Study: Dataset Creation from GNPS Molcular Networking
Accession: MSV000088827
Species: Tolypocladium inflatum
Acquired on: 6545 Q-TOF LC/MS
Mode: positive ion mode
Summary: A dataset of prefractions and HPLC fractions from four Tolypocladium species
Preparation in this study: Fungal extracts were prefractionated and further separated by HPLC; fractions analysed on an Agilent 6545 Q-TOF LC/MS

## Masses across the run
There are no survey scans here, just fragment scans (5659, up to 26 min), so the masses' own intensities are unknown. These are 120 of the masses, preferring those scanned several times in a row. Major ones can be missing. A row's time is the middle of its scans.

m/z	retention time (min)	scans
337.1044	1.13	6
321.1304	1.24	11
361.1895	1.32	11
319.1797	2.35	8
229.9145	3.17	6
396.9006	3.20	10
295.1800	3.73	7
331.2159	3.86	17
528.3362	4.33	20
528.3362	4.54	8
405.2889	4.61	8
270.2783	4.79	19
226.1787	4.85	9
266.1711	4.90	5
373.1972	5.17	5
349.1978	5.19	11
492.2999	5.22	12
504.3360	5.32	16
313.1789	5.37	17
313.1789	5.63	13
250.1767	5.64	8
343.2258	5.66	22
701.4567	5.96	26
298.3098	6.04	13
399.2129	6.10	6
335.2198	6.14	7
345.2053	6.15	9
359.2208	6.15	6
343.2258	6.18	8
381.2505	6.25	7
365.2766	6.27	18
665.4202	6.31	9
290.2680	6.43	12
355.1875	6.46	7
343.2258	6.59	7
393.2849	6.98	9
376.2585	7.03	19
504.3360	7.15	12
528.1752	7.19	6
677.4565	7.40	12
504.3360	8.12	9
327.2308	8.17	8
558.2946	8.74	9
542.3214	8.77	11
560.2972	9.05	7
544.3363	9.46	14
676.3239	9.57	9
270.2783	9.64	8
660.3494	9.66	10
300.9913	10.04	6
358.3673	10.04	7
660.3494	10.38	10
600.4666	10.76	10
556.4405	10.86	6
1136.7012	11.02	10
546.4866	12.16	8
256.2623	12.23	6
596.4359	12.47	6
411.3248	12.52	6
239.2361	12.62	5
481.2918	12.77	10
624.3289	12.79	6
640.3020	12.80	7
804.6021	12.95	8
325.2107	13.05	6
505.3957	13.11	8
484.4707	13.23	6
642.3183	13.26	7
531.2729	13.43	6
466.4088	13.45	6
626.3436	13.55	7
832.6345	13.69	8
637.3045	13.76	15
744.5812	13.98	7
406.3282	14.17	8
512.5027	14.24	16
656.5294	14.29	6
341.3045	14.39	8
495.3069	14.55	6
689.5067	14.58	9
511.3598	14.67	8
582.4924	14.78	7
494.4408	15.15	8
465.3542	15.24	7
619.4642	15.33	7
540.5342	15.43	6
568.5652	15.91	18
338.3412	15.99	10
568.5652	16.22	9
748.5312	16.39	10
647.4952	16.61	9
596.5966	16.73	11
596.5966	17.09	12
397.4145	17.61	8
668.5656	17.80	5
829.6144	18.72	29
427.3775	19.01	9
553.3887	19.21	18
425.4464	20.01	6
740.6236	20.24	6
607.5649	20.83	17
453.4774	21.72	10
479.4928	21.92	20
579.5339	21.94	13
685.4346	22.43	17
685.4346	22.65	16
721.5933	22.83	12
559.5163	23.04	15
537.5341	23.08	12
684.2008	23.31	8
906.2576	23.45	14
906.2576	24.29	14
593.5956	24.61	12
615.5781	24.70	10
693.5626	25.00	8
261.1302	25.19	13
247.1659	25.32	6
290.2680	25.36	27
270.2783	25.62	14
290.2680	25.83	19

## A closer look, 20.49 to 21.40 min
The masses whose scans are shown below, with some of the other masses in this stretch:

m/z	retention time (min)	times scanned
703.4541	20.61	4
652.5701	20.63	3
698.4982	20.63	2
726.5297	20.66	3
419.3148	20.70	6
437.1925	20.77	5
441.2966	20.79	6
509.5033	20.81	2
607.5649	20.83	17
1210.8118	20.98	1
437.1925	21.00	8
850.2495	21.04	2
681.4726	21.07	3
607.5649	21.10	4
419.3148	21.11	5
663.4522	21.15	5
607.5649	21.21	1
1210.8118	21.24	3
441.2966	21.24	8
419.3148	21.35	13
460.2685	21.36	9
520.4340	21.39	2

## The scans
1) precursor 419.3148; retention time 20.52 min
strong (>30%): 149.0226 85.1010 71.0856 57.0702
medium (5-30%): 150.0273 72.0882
Likely formula C26H42O4 ([M+H]+, ion C26H43O4+). Confidence 0.91. Likely class: Benzene and substituted derivatives. This scan alone may not settle the call.
Peak assignments: 57.0702 C4H9+; 71.0856 C5H11+; 85.1010 C6H13+; 149.0226 C8H5O3+
Ranked candidates for C26H42O4 [M+H]+: Diisononyl phthalate, CC(C)CCCCCCOC(=O)c1ccccc1C(=O)OCCCCCCC(C)C: 0.13; Octyl decyl phthalate, CCCCCCCCCCOC(=O)c1ccccc1C(=O)OCCCCCCCC: 0.09; Dinonyl phthalate, CCCCCCCCCOC(=O)c1ccccc1C(=O)OCCCCCCCCC: 0.04; 1-O-heptyl 2-O-undecyl benzene-1,2-dicarboxylate, CCCCCCCCCCCOC(=O)c1ccccc1C(=O)OCCCCCCC: 0.03; none of these: 0.71

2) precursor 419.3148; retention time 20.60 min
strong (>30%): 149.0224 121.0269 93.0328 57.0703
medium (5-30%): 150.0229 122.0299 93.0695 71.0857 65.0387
Composition C26H43O4+; not identified further. This scan alone may not settle the call.

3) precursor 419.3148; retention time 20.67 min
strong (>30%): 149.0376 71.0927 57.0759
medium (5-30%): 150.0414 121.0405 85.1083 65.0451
Composition C26H43O4+; not identified further. This scan alone may not settle the call.

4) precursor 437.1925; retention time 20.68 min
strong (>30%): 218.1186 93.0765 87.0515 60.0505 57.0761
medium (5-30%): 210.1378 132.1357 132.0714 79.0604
Ion formula probably C24H30NaO6+. This scan alone may not settle the call. Some main peaks are unassigned, so the spectrum may be mixed.

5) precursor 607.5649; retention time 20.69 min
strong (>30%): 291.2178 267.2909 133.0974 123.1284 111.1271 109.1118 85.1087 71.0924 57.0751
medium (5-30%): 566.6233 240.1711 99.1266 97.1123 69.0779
Composition C39H75O4+; not identified further. This scan alone may not settle the call.

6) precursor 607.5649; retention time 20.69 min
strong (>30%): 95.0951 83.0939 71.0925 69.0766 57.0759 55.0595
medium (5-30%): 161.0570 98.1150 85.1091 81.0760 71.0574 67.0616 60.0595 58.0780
Composition C39H75O4+; not identified further. This scan alone may not settle the call. Some main peaks are unassigned, so the spectrum may be mixed.

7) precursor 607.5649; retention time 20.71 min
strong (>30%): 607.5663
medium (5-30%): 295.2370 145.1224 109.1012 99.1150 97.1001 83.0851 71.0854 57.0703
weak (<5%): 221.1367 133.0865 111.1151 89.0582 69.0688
Ion formula probably C39H75O4+.

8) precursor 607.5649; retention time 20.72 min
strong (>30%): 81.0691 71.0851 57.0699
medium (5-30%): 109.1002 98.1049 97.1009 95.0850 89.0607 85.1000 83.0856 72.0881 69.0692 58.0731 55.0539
Likely formula C39H76O5 ([M+H-H2O]+, ion C39H75O4+). Confidence 0.85. Likely class: Glycerolipids.
Peak assignments: 55.0539 C4H7+; 57.0699 C4H9+; 69.0692 C5H9+; 71.0851 C5H11+; 81.0691 C6H9+; 83.0856 C6H11+; 95.0850 C7H11+; 97.1009 C7H13+

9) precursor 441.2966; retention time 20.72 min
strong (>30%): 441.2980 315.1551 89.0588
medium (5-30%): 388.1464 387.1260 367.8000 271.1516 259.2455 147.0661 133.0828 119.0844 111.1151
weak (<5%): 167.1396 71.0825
Ion formula probably C26H42NaO4+. This scan alone may not settle the call.

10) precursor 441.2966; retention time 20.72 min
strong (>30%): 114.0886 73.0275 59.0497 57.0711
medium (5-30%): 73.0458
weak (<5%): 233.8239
Composition C26H42NaO4+; not identified further. Another ion of the same compound would help confirm this.

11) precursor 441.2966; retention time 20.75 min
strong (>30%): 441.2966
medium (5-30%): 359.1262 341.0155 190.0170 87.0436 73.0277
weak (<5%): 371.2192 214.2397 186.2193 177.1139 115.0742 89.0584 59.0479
Composition C26H42NaO4+; not identified further. Another ion of the same compound would help confirm this.

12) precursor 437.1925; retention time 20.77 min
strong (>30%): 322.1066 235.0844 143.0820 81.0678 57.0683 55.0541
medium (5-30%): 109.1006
Ion formula probably C24H30NaO6+. This scan alone may not settle the call.

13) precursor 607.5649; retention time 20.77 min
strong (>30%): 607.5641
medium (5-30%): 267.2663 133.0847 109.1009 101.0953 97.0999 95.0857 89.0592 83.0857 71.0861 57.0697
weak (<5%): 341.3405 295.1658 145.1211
Ion formula probably C39H75O4+.
Peak assignments: 57.0697 C4H9+; 71.0861 C5H11+; 83.0857 C6H11+; 95.0857 C7H11+; 101.0953 C6H13O+; 109.1009 C8H13+; 341.3405 C22H45O2+; 607.5641 C39H75O4+ precursor

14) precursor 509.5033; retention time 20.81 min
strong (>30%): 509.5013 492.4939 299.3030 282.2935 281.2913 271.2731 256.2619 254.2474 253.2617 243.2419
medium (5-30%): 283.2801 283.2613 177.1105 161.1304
No formula scored well. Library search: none.

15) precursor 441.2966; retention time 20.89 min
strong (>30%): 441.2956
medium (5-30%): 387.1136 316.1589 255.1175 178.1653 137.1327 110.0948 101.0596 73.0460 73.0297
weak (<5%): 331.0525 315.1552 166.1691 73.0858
Ion formula probably C26H42NaO4+.

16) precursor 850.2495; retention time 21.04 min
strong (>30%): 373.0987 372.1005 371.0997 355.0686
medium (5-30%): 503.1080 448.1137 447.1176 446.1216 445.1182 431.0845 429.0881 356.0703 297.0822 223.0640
Reads as siloxane background ion. This scan alone may not settle the call. Confidence 0.93.

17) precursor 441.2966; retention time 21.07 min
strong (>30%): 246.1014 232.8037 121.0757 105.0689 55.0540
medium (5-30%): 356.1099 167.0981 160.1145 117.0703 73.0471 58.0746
Composition C26H42NaO4+; not identified further. Another ion of the same compound would help confirm this. Some main peaks are unassigned, so the spectrum may be mixed.

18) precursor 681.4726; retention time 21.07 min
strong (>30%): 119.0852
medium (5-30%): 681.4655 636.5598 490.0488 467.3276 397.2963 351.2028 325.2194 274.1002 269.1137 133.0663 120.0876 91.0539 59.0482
Small ions: 119.0852 C9H11+, 91.0539 C7H7+. No formula scored well. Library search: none.

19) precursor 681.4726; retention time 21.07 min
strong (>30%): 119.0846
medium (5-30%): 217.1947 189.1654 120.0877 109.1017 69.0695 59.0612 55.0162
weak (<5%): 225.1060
Small ions: 109.1017 C8H13+, 69.0695 C5H9+, 59.0612 C2H7N2+. No formula scored well. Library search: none.

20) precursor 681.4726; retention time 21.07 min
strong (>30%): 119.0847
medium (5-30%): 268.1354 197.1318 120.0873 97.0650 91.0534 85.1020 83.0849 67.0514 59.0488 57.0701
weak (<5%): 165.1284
Small ions: 97.0650 C6H9O+, 85.1020 C6H13+, 59.0488 C3H7O+, 57.0701 C4H9+. No formula scored well. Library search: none.

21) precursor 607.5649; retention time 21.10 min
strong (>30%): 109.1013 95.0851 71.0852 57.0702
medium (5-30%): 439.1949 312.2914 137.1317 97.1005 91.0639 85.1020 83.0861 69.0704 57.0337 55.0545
Likely formula C39H76O5 ([M+H-H2O]+, ion C39H75O4+). Confidence 0.84.
Peak assignments: 55.0545 C4H7+; 57.0337 C3H5O+; 57.0702 C4H9+; 69.0704 C5H9+; 71.0852 C5H11+; 83.0861 C6H11+; 85.1020 C6H13+; 95.0851 C7H11+; 97.1005 C7H13+; 109.1013 C8H13+; 137.1317 C10H17+

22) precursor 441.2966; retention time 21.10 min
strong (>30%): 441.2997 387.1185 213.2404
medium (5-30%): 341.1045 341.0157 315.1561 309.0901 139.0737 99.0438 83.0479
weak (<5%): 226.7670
Composition C26H42NaO4+; not identified further. Another ion of the same compound would help confirm this.

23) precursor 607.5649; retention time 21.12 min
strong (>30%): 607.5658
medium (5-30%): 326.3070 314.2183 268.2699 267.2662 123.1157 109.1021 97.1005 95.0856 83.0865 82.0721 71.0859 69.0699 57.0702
Composition C39H75O4+; not identified further.

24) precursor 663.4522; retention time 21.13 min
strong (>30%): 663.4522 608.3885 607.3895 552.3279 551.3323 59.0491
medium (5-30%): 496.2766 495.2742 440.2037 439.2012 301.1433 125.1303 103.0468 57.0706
Composition C42H64O4P+; not identified further. This scan alone may not settle the call.

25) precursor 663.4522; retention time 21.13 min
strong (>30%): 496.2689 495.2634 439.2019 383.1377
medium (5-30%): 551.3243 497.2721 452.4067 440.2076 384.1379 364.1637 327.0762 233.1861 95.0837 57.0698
Composition C42H64O4P+; not identified further. This scan alone may not settle the call.

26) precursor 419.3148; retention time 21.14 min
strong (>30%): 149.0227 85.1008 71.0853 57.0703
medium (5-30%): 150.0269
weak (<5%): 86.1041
Likely formula C26H42O4 ([M+H]+, ion C26H43O4+). Confidence 0.79. Likely class: Benzene and substituted derivatives. This scan alone may not settle the call.
Peak assignments: 57.0703 C4H9+; 71.0853 C5H11+; 85.1008 C6H13+; 149.0227 C8H5O3+
Ranked candidates for C26H42O4 [M+H]+: Diisononyl phthalate, CC(C)CCCCCCOC(=O)c1ccccc1C(=O)OCCCCCCC(C)C: 0.10; Octyl decyl phthalate, CCCCCCCCCCOC(=O)c1ccccc1C(=O)OCCCCCCCC: 0.05; CC(C)CCCCCCCCOC(=O)c1ccccc1C(=O)OCCCCC(C)C: 0.04; Dinonyl phthalate, CCCCCCCCCOC(=O)c1ccccc1C(=O)OCCCCCCCCC: 0.04; CC(C)CCCCCCCOC(=O)c1ccccc1C(=O)OCCCCCC(C)C: 0.03; none of these: 0.74

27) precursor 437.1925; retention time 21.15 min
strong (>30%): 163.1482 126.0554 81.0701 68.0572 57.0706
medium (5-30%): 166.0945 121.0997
Ion formula probably C24H30NaO6+. This scan alone may not settle the call. Confidence 0.88.
Peak assignments: 57.0706 C4H9+; 81.0701 C6H9+; 163.1482 C12H19+
Ranked candidates for C24H30O6 [M+Na]+: Eplerenone, COC(=O)C1CC2=CC(=O)CCC2(C)C23OC2CC2(C)C(CCC24CCC(=O)O4)C13: 0.26; none of these: 0.74

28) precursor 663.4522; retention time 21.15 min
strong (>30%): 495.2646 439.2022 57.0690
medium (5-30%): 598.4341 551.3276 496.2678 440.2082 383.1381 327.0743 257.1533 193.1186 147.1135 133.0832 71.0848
Tentatively Tris(2,4-di-tert-butylphenyl)phosphate, CC(C)(C)c1ccc(OP(=O)(Oc2ccc(C(C)(C)C)cc2C(C)(C)C)Oc2ccc(C(C)(C)C)cc2C(C)(C)C)c(C(C)(C)C)c1 or a related isomer (C42H63O4P, [M+H]+). Confidence 0.57.
Peak assignments: 57.0690 C4H9+; 71.0848 C5H11+; 439.2022 C26H32O4P+; 495.2646 C30H40O4P+; 551.3276 C34H48O4P+
Ranked candidates for C42H63O4P [M+H]+: Tris(2,4-di-tert-butylphenyl)phosphate, CC(C)(C)c1ccc(OP(=O)(Oc2ccc(C(C)(C)C)cc2C(C)(C)C)Oc2ccc(C(C)(C)C)cc2C(C)(C)C)c(C(C)(C)C)c1: 0.18; tris(2,6-ditert-butylphenyl) phosphate, CC(C)(C)c1cccc(C(C)(C)C)c1OP(=O)(Oc1c(C(C)(C)C)cccc1C(C)(C)C)Oc1c(C(C)(C)C)cccc1C(C)(C)C: 0.05; none of these: 0.77

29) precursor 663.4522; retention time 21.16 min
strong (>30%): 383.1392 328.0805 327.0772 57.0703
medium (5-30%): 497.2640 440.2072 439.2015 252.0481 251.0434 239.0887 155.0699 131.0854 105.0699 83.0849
Likely formula C42H63O4P ([M+H]+, ion C42H64O4P+). This scan alone may not settle the call. Confidence 0.77.
Peak assignments: 57.0703 C4H9+; 83.0849 C6H11+; 105.0699 C8H9+; 131.0854 C10H11+; 327.0772 C18H16O4P+
Ranked candidates for C42H63O4P [M+H]+: Tris(2,4-di-tert-butylphenyl)phosphate, CC(C)(C)c1ccc(OP(=O)(Oc2ccc(C(C)(C)C)cc2C(C)(C)C)Oc2ccc(C(C)(C)C)cc2C(C)(C)C)c(C(C)(C)C)c1: 0.28; tris(2,6-ditert-butylphenyl) phosphate, CC(C)(C)c1cccc(C(C)(C)C)c1OP(=O)(Oc1c(C(C)(C)C)cccc1C(C)(C)C)Oc1c(C(C)(C)C)cccc1C(C)(C)C: 0.05; tris(2,3-ditert-butylphenyl) phosphate, CC(C)(C)c1cccc(OP(=O)(Oc2cccc(C(C)(C)C)c2C(C)(C)C)Oc2cccc(C(C)(C)C)c2C(C)(C)C)c1C(C)(C)C: 0.04; tris(2,5-ditert-butylphenyl) phosphate, CC(C)(C)c1ccc(C(C)(C)C)c(OP(=O)(Oc2cc(C(C)(C)C)ccc2C(C)(C)C)Oc2cc(C(C)(C)C)ccc2C(C)(C)C)c1: 0.03; none of these: 0.60

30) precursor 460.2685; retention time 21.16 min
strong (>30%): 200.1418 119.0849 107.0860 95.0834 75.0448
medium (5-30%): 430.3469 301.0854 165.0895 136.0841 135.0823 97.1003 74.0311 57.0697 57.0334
Ion formula probably C26H38NO6+. Confidence 0.77.
Peak assignments: 57.0334 C3H5O+; 57.0697 C4H9+; 75.0448 C3H7O2+; 107.0860 C8H11+; 119.0849 C9H11+

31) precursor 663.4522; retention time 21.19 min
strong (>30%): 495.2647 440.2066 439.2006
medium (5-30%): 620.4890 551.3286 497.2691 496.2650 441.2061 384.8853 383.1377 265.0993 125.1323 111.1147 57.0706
Likely formula C42H63O4P ([M+H]+, ion C42H64O4P+).

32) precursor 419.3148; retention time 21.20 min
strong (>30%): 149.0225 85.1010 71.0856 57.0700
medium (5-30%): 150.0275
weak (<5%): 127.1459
Composition C26H43O4+; not identified further. Confidence 0.98. Likely class: Benzene and substituted derivatives. This scan alone may not settle the call.
Peak assignments: 57.0700 C4H9+; 71.0856 C5H11+; 85.1010 C6H13+

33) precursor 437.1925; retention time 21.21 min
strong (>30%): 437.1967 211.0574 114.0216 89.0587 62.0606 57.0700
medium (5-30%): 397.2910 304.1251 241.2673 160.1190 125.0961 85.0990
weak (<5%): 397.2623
Small ions: 125.0961 C8H13O+, 62.0606 C2H8NO+, 57.0700 C4H9+. No formula scored well. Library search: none.

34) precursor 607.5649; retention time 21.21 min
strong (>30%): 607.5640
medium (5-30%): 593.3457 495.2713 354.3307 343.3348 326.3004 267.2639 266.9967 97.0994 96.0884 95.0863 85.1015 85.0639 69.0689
Ion formula probably C39H75O4+.

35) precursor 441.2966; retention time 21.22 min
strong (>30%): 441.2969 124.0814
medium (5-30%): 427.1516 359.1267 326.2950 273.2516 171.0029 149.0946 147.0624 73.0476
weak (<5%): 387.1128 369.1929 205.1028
Composition C26H42NaO4+; not identified further. Another ion of the same compound would help confirm this.

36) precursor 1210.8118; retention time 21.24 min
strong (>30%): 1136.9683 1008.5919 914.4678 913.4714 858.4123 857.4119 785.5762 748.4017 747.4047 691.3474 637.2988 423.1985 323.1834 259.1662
Ion formula probably C61H109N11NaO12+. Confidence 0.63.
Peak assignments: 857.4119 C37H58N10NaO12+
Ranked candidates for C61H109N11O12 [M+Na]+: Cyclosporin B, CC=CCC(C)C(O)C1C(=O)NC(C)C(=O)N(C)CC(=O)N(C)C(CC(C)C)C(=O)NC(C(C)C)C(=O)N(C)C(CC(C)C)C(=O)NC(C)C(=O)NC(C)C(=O)N(C)C(CC(C)C)C(=O)N(C)C(CC(C)C)C(=O)N(C)C(C(C)C)C(=O)N1C: 0.13; Cyclosporin E, CC=CCC(C)C(O)C1C(=O)NC(CC)C(=O)N(C)CC(=O)N(C)C(CC(C)C)C(=O)NC(C(C)C)C(=O)N(C)C(CC(C)C)C(=O)NC(C)C(=O)NC(C)C(=O)N(C)C(CC(C)C)C(=O)N(C)C(CC(C)C)C(=O)NC(C(C)C)C(=O)N1C: 0.05; cyclosporin A metabolite M21, CC=CCC(C)C(O)C1C(=O)NC(CC)C(=O)N(C)CC(=O)NC(CC(C)C)C(=O)NC(C(C)C)C(=O)N(C)C(CC(C)C)C(=O)NC(C)C(=O)NC(C)C(=O)N(C)C(CC(C)C)C(=O)N(C)C(CC(C)C)C(=O)N(C)C(C(C)C)C(=O)N1C: 0.04; none of these: 0.78

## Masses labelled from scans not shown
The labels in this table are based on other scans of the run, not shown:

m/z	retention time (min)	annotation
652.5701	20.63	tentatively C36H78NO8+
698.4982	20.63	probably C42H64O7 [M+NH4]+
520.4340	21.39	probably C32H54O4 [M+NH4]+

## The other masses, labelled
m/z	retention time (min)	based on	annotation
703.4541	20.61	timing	probably [M+Na]+ of the molecule that gives 698.4982 (C42H64O7)
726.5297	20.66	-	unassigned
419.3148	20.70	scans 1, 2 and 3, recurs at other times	probably C26H42O4 [M+H]+ (perhaps background, or a peak's tail)
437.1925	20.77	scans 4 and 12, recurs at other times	tentatively C24H30NaO6+ (the spectrum may be mixed) (perhaps background, or a peak's tail)
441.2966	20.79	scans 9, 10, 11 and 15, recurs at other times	tentatively C26H42NaO4+ (perhaps background, or a peak's tail)
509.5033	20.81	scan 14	unassigned
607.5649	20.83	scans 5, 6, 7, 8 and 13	probably C39H76O5 [M+H-H2O]+
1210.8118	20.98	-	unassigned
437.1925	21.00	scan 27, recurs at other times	tentatively C24H30NaO6+ (perhaps background, or a peak's tail)
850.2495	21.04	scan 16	probably a siloxane background ion
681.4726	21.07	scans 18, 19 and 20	unassigned
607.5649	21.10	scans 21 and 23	probably C39H76O5 [M+H-H2O]+
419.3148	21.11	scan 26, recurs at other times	probably C26H42O4 [M+H]+ (perhaps background, or a peak's tail)
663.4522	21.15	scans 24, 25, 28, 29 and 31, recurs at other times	tentatively Tris(2,4-di-tert-butylphenyl)phosphate or an isomer, C42H63O4P [M+H]+, usually a lab contaminant (perhaps background, or a peak's tail)
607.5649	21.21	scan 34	tentatively C39H75O4+
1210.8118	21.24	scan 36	tentatively C61H109N11NaO12+
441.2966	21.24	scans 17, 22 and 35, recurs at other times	probably C26H42NaO4+ (the spectrum may be mixed) (perhaps background, or a peak's tail)
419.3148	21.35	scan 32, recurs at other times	probably C26H43O4+ (perhaps background, or a peak's tail)
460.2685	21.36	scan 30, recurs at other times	tentatively C26H38NO6+ (perhaps background, or a peak's tail)

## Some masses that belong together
- At 20.63 min, 2 masses probably come from one molecule, C42H64O7: 698.4982 [M+NH4]+ and 703.4541 [M+Na]+.